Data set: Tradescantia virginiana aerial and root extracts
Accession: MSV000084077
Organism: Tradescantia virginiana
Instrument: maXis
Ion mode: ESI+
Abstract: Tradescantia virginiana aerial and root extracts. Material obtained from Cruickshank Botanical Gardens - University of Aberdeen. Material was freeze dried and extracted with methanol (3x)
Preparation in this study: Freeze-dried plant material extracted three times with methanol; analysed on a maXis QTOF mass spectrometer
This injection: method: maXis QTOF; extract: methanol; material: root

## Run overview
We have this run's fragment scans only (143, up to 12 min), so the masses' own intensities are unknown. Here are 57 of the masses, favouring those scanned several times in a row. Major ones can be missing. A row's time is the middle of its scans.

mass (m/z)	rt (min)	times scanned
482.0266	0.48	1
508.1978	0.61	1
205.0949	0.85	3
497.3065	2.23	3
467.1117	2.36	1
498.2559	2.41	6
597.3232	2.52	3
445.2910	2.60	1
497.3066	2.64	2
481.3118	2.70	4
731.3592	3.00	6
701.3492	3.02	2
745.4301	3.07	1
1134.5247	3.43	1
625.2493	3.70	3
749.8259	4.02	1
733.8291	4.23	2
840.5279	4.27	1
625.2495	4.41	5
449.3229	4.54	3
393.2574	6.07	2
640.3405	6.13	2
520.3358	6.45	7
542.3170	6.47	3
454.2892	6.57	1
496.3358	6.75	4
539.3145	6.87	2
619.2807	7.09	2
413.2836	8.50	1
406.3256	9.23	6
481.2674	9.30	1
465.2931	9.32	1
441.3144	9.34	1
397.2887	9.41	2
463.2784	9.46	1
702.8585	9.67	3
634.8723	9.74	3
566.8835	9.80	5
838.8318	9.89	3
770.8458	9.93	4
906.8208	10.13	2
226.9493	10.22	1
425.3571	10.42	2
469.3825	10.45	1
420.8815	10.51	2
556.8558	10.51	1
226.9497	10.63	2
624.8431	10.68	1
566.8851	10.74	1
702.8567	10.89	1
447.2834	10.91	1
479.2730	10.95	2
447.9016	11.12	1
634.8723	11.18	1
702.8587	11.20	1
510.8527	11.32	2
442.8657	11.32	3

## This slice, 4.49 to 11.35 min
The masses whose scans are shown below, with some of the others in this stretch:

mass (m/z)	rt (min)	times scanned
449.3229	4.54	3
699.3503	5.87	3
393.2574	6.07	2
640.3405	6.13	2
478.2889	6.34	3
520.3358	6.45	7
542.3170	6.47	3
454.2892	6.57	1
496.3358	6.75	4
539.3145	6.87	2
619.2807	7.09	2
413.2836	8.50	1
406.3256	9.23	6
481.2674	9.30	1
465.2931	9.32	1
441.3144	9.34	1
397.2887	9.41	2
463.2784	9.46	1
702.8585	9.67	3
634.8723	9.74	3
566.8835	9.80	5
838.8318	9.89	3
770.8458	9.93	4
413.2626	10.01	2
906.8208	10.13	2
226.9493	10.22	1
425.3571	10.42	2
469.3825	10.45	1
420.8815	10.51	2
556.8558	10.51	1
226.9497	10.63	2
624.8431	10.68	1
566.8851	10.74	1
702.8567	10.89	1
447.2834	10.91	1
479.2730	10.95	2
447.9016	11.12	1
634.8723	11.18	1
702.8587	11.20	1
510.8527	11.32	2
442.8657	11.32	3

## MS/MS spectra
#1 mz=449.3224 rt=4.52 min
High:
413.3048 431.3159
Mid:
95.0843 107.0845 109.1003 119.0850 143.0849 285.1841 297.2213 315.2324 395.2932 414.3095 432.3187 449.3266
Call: Losses from the precursor: H2O to 431.3159, 2 H2O to 413.3048. Best ion formula, uncertain: C27H45O5+.

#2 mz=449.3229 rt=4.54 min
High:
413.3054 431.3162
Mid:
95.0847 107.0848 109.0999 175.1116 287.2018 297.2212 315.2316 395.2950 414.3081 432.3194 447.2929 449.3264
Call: Losses from the precursor: H2O to 431.3162, 2 H2O to 413.3054, 3 H2O to 395.2950. Best ion formula, uncertain: C27H45O5+.
Chance of each structure for C27H44O5 [M+H]+: 2-Deoxyecdysone, CC(C(O)CCC(C)(C)O)C1CCC2(O)C3=CC(=O)C4CC(O)CCC4(C)C3CCC12C (0.20) | 22-Deoxyecdysone, CC(CCCC(C)(C)O)C1CCC2(O)C3=CC(=O)C4CC(O)C(O)CC4(C)C3CCC12C (0.04) | 25-deoxyecdysone, CC(C)CCC(O)C(C)C1CCC2(O)C3=CC(=O)C4CC(O)C(O)CC4(C)C3CCC12C (0.04) | something else (0.72)

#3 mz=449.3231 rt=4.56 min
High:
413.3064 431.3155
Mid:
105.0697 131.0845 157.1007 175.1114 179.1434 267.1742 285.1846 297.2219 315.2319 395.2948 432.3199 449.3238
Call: Losses from the precursor: H2O to 431.3155, 2 H2O to 413.3064, 3 H2O to 395.2948. Best ion formula, uncertain: C27H45O5+.
Chance of each structure: CC(CCCC(CO)C(=O)O)C1CCC2C3C(O)CC4CC(O)CCC4(C)C3CC(O)C12C as [M+H-H2O]+ (0.07) | 2-Deoxyecdysone, CC(C(O)CCC(C)(C)O)C1CCC2(O)C3=CC(=O)C4CC(O)CCC4(C)C3CCC12C as [M+H]+ (0.04) | something else (0.89)

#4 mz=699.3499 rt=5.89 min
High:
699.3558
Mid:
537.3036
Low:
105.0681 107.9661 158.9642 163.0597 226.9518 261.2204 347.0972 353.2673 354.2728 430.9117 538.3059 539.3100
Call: Losses from the precursor: C6H10O5 to 537.3036. Best ion formula, uncertain: C33H56NaO14+.

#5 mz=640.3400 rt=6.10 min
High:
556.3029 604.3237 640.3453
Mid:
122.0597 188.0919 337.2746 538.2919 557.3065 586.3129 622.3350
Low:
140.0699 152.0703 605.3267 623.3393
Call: C29H55NO12P+; most likely C29H54NO12P as [M+H]+. No structure assigned.
Chance of each structure for C29H54NO12P [M+H]+: CCCCCC=CCC=CCCCCCCCC(=O)OCC(O)COP(=O)(O)OCCNCC1(O)OCC(O)C(O)C1O (0.44) | CCCCCC=CCC=CCCCCCCCC(=O)OC(CO)COP(=O)(O)OCCNCC1(O)OCC(O)C(O)C1O (0.27) | Hexosyl LPE 18:2, CCCCCC=CCC=CCCCCCCCC(=O)OC(CO)COP(=O)(O)OCCNC1OC(CO)C(O)C(O)C1O (0.06) | something else (0.23)

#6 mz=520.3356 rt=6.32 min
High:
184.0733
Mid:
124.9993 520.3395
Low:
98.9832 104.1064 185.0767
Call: C26H51NO7P+; most likely C26H50NO7P as [M+H]+. No structure assigned.

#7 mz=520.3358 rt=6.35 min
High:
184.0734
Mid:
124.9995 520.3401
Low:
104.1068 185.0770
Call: C26H51NO7P+; most likely C26H50NO7P as [M+H]+. No structure assigned.

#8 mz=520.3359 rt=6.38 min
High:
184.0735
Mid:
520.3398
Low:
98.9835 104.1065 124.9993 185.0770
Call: C26H51NO7P+; most likely C26H50NO7P as [M+H]+. No structure assigned.

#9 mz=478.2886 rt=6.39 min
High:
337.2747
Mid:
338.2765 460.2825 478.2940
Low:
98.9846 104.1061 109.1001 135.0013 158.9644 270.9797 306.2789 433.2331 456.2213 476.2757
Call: Losses from the precursor: H2O to 460.2825, C2H8NO4P to 337.2747. Probably LPE 18:2, C23H44NO7P, as [M+H]+.

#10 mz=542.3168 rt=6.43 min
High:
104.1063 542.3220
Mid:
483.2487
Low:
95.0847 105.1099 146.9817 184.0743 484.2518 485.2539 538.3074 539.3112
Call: Elutes with scan 6, and together they fit one molecule, C26H50NO7P, as [M+H]+ there and [M+Na]+ here. That would make the ion C26H50NNaO7P+.

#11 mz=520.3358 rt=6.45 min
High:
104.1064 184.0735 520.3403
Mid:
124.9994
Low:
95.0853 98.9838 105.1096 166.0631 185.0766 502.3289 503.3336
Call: Losses from the precursor: H2O to 502.3289. C26H51NO7P+; most likely C26H50NO7P as [M+H]+. No structure assigned. Likely class: Glycerophospholipids.

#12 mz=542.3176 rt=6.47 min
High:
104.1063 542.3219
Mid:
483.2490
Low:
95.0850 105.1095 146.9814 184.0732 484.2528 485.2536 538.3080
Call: Elutes with scan 6, and together they fit one molecule, C26H50NO7P, as [M+H]+ there and [M+Na]+ here. That would make the ion C26H50NNaO7P+.

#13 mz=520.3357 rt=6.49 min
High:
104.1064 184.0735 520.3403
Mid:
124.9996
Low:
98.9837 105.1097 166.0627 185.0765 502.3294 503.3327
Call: Losses from the precursor: H2O to 502.3294. C26H51NO7P+; most likely C26H50NO7P as [M+H]+. No structure assigned. Likely class: Glycerophospholipids.

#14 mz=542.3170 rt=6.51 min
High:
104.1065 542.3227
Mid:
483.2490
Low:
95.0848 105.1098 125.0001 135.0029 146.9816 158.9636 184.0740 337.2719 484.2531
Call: Elutes with scan 6, and the two masses fit one molecule, C26H50NO7P, as [M+H]+ there and [M+Na]+ here. The ion is then C26H50NNaO7P+.

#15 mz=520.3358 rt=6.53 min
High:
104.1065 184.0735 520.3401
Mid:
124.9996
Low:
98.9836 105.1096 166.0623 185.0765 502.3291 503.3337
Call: C26H51NO7P+; most likely C26H50NO7P as [M+H]+. No structure assigned.

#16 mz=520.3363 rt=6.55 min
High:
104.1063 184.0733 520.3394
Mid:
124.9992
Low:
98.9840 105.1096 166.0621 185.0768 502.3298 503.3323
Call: C26H51NO7P+; most likely C26H50NO7P as [M+H]+. No structure assigned. Likely class: Glycerophospholipids.

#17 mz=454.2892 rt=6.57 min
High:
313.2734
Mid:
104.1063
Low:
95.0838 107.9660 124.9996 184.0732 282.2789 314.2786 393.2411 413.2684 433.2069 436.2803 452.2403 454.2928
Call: Composition C21H45NO7P+; not identified further.

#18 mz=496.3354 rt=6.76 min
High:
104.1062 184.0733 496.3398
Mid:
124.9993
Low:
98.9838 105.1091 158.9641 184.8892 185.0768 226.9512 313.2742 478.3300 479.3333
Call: Composition C24H51NO7P+; not identified further.

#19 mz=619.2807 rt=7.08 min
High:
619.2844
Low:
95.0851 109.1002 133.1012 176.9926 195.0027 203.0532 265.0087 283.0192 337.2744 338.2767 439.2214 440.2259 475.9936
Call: Tentatively the lipid LPI 18:2 (C27H49O12P, [M+Na]+).

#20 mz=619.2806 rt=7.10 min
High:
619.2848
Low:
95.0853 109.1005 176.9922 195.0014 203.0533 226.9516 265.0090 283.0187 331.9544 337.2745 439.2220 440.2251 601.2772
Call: Losses from the precursor: C6H12O6 to 439.2220. Tentatively the lipid LPI 18:2 (C27H49O12P, [M+Na]+). This scan alone may not settle the call.

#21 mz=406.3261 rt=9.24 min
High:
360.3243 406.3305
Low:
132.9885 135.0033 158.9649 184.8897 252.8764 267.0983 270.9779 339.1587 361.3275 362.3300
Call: Losses from the precursor: CH2O2 to 360.3243. Tentatively 4-hydroxy-1-octadecylpyrrolidine-2-carboxylic acid, CCCCCCCCCCCCCCCCCCN1CC(O)CC1C(=O)O or a related isomer (C23H45NO3, [M+Na]+).

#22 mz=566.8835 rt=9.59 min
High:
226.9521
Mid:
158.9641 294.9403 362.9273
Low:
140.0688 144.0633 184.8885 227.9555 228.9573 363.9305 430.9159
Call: Likely inorganic or metal-containing ion.

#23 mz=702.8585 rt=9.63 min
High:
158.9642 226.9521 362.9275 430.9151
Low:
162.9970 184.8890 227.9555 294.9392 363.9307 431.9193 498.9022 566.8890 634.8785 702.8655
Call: Likely salt cluster ion.

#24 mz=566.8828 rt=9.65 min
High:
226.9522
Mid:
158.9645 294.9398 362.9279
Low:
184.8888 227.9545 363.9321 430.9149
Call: Likely inorganic or metal-containing ion.

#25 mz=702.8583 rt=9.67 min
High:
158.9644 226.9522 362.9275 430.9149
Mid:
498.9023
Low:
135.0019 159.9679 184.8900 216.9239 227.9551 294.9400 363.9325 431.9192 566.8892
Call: Likely salt cluster ion.

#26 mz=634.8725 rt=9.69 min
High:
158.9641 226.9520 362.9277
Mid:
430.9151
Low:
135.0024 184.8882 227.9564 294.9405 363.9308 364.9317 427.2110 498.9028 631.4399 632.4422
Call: Likely salt cluster ion.

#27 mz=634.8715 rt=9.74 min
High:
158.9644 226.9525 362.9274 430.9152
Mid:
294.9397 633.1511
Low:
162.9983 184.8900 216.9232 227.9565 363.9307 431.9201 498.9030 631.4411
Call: Likely salt cluster ion.

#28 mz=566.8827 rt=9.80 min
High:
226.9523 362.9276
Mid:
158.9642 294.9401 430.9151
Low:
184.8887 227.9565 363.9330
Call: Likely inorganic or metal-containing ion.

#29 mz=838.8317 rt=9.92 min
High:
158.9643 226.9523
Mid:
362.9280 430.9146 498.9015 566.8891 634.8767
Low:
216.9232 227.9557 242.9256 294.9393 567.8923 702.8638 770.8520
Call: Likely salt cluster ion: C9H16O25P2Na11+.

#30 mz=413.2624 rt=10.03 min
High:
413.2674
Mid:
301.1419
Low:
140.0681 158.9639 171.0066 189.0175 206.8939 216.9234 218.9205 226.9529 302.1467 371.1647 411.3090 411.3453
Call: Tentatively Diisooctyl phthalate, CC(C)CCCCCOC(=O)c1ccccc1C(=O)OCCCCCC(C)C or a related isomer (C24H38O4, [M+Na]+).

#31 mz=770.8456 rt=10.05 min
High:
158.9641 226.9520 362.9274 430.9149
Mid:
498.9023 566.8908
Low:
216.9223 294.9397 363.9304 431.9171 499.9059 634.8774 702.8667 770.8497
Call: Likely salt cluster ion.

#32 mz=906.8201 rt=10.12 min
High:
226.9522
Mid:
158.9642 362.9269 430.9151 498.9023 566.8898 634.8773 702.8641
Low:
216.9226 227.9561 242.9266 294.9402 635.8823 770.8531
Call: Likely salt cluster ion.

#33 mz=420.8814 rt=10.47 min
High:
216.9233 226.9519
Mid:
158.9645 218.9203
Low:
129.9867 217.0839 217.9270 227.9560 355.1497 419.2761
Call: Likely inorganic or metal-containing ion.

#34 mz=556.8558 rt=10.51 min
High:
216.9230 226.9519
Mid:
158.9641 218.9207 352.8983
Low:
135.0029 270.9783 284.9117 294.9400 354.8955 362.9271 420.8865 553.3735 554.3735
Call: Likely inorganic or metal-containing ion.

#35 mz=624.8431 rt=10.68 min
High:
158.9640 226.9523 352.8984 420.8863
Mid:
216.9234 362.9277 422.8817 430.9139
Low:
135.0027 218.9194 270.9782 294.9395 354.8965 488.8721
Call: Likely inorganic or metal-containing ion.

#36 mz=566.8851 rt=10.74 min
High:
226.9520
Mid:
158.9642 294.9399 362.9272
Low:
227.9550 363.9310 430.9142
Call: Likely salt cluster ion.

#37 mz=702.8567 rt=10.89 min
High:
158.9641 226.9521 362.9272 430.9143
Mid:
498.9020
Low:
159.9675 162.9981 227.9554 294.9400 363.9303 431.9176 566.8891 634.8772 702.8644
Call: Likely salt cluster ion: C10H6O16F6Na9+.

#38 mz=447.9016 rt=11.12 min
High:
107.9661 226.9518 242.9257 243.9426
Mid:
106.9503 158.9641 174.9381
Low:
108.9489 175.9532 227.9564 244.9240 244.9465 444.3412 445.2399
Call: Likely inorganic or metal-containing ion.

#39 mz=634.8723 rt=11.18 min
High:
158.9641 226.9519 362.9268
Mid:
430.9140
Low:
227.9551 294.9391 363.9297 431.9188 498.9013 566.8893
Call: Likely salt cluster ion.

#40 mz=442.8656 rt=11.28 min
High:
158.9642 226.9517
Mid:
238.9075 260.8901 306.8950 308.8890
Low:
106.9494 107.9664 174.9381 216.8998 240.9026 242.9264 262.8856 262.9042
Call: Likely inorganic or metal-containing ion.

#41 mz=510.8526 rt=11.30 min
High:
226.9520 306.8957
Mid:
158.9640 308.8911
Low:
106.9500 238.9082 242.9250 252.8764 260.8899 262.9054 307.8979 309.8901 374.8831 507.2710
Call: Likely inorganic or metal-containing ion.

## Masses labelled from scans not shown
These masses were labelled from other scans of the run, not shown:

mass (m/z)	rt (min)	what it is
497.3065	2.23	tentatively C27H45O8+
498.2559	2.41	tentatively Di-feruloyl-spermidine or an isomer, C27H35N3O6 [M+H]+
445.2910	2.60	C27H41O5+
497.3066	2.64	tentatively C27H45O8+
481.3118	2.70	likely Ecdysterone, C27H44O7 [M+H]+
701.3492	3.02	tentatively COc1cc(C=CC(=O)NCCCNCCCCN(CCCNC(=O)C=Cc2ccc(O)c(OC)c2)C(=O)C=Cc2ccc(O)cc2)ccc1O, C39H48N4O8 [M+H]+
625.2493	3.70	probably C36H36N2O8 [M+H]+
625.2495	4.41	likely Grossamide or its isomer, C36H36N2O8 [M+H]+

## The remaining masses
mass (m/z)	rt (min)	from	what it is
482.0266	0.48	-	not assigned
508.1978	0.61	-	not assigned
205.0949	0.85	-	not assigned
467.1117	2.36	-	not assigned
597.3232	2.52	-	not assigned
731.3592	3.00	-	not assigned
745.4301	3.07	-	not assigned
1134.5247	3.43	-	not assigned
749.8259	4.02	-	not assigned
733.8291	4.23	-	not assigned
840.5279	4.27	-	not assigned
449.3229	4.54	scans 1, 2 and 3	tentatively C27H45O5+
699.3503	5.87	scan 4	tentatively C33H56NaO14+
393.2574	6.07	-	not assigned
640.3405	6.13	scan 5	probably C29H54NO12P [M+H]+
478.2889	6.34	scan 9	likely LPE 18:2, C23H44NO7P [M+H]+
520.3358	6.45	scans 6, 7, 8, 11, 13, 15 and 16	probably C26H50NO7P [M+H]+
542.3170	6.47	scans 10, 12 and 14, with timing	probably [M+Na]+ of the molecule that gives 520.3358 (C26H50NO7P)
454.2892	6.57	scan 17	C21H45NO7P+
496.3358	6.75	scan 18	C24H51NO7P+
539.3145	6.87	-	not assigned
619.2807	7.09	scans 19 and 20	tentatively LPI 18:2, C27H49O12P [M+Na]+
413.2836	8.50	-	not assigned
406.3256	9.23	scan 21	tentatively 4-hydroxy-1-octadecylpyrrolidine-2-carboxylic acid or an isomer, C23H45NO3 [M+Na]+
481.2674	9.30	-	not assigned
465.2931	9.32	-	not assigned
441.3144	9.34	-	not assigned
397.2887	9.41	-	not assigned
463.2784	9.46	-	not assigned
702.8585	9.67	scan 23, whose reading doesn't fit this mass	not assigned
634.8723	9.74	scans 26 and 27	probably a salt cluster ion
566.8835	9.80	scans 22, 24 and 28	probably an inorganic or metal-containing ion
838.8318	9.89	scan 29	probably a salt cluster ion
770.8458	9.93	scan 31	probably a salt cluster ion
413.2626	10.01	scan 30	tentatively Diisooctyl phthalate or an isomer, C24H38O4 [M+Na]+, usually a lab contaminant
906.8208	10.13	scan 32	probably a salt cluster ion
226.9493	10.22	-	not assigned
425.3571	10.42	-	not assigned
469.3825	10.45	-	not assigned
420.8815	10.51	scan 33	probably an inorganic or metal-containing ion
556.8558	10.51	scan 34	probably an inorganic or metal-containing ion
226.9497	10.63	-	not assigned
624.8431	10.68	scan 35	probably an inorganic or metal-containing ion
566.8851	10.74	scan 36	probably a salt cluster ion
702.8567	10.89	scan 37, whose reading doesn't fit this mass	not assigned
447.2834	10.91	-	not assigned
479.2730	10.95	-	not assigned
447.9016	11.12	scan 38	probably an inorganic or metal-containing ion
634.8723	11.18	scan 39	probably a salt cluster ion
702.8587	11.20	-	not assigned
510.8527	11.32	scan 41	probably an inorganic or metal-containing ion
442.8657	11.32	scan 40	probably an inorganic or metal-containing ion

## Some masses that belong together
- At 6.45 min, 2 masses probably come from one molecule, C26H50NO7P: 520.3358 [M+H]+ and 542.3170 [M+Na]+.